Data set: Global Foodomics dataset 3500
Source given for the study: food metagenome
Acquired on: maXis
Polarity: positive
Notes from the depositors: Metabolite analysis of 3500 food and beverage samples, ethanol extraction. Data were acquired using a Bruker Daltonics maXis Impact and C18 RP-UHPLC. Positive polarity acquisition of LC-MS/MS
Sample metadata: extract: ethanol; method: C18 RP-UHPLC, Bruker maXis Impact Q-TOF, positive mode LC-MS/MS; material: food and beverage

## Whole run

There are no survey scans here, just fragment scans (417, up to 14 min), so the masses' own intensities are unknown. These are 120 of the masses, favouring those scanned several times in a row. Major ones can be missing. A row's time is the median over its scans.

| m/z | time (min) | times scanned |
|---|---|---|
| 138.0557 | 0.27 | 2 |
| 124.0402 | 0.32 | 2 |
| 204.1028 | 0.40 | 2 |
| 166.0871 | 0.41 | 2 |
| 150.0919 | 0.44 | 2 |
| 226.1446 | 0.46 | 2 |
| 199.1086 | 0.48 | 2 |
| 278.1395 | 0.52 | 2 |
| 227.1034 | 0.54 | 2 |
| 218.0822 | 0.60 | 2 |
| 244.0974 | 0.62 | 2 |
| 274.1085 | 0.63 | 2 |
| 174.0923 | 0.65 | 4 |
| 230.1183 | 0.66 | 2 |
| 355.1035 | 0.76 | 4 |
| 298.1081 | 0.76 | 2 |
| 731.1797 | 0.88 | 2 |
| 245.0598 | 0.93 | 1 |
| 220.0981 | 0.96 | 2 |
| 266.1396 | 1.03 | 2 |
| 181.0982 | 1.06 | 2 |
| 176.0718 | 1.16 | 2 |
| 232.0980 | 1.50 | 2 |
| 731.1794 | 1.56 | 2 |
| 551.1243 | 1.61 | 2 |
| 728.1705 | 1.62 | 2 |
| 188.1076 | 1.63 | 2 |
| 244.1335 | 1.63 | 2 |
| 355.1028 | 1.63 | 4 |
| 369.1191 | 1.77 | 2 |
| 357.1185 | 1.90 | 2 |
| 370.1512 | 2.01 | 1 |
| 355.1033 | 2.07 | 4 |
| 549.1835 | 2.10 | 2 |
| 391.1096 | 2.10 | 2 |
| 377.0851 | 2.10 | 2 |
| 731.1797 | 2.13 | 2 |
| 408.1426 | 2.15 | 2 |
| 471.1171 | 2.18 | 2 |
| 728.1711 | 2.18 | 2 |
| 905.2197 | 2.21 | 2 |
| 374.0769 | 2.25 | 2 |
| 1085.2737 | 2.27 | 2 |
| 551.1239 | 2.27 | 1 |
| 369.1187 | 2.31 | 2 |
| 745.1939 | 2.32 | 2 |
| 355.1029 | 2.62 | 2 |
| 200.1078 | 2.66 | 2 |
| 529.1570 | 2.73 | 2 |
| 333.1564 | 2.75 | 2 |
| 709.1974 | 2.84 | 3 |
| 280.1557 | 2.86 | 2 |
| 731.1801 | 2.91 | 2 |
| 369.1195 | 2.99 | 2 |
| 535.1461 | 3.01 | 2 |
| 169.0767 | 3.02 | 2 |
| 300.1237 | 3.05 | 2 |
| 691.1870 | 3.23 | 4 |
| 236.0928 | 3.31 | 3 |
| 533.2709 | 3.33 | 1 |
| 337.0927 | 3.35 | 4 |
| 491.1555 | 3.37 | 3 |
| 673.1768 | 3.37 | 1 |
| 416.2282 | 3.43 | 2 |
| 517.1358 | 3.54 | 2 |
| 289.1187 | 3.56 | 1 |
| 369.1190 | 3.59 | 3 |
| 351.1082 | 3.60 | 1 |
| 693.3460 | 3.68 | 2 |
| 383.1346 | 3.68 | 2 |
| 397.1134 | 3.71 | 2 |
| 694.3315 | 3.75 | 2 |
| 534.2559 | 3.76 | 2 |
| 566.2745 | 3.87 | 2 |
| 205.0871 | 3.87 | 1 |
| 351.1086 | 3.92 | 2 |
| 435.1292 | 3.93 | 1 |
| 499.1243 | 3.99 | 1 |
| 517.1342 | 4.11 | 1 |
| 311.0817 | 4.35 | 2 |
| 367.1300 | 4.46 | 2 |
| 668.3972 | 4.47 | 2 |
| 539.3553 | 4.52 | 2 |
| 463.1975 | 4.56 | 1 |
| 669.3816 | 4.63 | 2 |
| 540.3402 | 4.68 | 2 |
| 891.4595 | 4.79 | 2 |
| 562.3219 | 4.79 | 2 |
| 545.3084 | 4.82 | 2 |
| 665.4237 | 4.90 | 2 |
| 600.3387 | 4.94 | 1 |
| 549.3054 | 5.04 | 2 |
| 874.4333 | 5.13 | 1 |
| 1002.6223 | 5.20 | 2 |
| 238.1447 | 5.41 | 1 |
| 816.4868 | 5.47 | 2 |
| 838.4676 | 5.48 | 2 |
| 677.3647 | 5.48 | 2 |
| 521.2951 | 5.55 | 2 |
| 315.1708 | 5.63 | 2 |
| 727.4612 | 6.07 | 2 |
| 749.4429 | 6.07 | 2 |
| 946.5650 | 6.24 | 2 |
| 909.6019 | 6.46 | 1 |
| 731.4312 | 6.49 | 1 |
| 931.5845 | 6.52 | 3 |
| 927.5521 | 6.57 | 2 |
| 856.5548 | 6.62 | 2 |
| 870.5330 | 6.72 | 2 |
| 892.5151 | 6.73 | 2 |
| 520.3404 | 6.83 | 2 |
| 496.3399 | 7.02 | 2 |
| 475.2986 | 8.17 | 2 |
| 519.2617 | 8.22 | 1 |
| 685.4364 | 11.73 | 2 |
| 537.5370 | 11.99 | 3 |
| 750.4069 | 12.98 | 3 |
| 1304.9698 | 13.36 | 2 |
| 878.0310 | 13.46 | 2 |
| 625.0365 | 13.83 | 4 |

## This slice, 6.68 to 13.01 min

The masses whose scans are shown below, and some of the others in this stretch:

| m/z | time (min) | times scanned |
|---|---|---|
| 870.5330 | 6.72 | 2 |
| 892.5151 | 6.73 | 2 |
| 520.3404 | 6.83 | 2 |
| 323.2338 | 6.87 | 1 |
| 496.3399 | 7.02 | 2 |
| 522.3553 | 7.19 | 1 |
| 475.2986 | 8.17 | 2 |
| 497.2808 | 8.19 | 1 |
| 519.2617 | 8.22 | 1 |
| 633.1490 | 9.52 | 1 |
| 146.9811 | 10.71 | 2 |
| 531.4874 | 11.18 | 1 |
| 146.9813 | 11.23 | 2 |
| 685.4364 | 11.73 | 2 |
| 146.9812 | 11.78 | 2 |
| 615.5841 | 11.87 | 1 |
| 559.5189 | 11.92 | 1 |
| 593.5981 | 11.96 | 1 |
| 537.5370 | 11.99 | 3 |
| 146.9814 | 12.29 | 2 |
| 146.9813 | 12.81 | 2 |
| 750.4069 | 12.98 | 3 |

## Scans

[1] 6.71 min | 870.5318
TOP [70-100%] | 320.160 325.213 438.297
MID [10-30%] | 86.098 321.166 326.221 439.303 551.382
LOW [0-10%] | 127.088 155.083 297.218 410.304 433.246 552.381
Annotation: Tentative composition C45H72N7O10+.
Peaks: 155.083 = C7H11N2O2+; 127.088 = C6H11N2O+; 86.098 = C5H12N+

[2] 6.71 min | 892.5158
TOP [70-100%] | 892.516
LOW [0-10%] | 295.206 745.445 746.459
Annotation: Tentative composition C45H71N7NaO10+. A better scan would help confirm this.

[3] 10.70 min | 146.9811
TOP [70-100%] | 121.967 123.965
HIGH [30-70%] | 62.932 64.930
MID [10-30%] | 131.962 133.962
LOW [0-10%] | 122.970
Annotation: Likely inorganic or metal-containing ion.

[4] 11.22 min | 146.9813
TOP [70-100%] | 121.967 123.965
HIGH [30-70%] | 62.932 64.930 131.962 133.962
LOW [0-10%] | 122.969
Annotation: Likely inorganic or metal-containing ion.

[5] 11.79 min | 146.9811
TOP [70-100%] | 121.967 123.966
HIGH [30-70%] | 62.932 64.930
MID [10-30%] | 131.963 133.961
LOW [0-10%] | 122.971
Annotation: Likely inorganic or metal-containing ion.

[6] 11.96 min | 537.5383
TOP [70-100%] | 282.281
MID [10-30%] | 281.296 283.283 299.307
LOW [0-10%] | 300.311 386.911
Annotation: [M+H]+ of C34H68N2O2; a weak lead is N-[2-(hexadecanoylamino)ethyl]hexadecanamide, CCCCCCCCCCCCCCCC(=O)NCCNC(=O)CCCCCCCCCCCCCCC or something close to it. Likely class: Fatty Acyls.
Peaks: 299.307 = C18H39N2O+; 282.281 = C18H36NO+; 281.296 = C18H37N2+

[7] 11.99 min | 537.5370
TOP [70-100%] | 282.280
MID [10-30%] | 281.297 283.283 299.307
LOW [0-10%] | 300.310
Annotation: [M+H]+ of C34H68N2O2; a weak lead is N-[2-(hexadecanoylamino)ethyl]hexadecanamide, CCCCCCCCCCCCCCCC(=O)NCCNC(=O)CCCCCCCCCCCCCCC or something close to it.
Peaks: 299.307 = C18H39N2O+; 282.280 = C18H36NO+; 281.297 = C18H37N2+

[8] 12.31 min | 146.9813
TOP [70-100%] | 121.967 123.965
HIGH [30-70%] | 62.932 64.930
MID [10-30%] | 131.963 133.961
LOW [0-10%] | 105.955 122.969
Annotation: Likely inorganic or metal-containing ion.

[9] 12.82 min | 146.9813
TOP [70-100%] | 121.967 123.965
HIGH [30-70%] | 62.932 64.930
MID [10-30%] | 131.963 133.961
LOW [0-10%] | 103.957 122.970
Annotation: Likely inorganic or metal-containing ion.

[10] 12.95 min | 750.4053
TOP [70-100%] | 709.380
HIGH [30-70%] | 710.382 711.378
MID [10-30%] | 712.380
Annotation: Tentative formulas, best first: C46H56NO8+, score 0.12. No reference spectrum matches.

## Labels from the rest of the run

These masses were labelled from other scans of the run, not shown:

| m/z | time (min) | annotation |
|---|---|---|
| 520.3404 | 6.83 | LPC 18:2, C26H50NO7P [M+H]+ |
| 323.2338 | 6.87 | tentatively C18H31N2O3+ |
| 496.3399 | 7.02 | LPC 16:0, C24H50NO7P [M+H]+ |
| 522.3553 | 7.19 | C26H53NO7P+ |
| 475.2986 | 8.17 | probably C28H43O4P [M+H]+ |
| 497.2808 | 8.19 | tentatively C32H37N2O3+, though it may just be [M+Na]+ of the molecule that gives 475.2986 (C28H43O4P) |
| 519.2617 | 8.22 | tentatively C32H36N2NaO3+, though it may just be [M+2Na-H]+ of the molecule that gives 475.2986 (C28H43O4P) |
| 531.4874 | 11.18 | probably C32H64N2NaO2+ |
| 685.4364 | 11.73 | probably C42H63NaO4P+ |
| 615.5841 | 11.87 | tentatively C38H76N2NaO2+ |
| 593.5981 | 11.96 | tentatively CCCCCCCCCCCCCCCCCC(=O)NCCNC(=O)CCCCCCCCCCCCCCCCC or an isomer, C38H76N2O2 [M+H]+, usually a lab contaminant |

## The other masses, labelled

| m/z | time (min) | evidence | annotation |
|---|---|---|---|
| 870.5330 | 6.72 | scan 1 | tentatively C45H72N7O10+ |
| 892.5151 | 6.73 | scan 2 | tentatively C45H71N7NaO10+ |
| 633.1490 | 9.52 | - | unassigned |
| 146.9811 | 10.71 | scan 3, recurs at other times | probably an inorganic or metal-containing ion (perhaps background, or a peak's tail) |
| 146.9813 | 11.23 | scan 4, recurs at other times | probably an inorganic or metal-containing ion (perhaps background, or a peak's tail) |
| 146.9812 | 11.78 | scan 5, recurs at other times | probably an inorganic or metal-containing ion (perhaps background, or a peak's tail) |
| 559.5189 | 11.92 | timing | probably [M+Na]+ of the molecule that gives 537.5370 (tentatively N-[2-(hexadecanoylamino)ethyl]hexadecanamide or an isomer), usually a lab contaminant |
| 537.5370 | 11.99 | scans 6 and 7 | tentatively N-[2-(hexadecanoylamino)ethyl]hexadecanamide or an isomer, C34H68N2O2 [M+H]+, usually a lab contaminant |
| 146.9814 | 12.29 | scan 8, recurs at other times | probably an inorganic or metal-containing ion (perhaps background, or a peak's tail) |
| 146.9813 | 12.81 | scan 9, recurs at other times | probably an inorganic or metal-containing ion (perhaps background, or a peak's tail) |
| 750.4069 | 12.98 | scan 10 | unassigned |

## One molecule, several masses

- At 11.99 min, 2 masses probably come from one molecule, tentatively N-[2-(hexadecanoylamino)ethyl]hexadecanamide or an isomer (C34H68N2O2), usually a lab contaminant: 537.5370 [M+H]+ and 559.5189 [M+Na]+.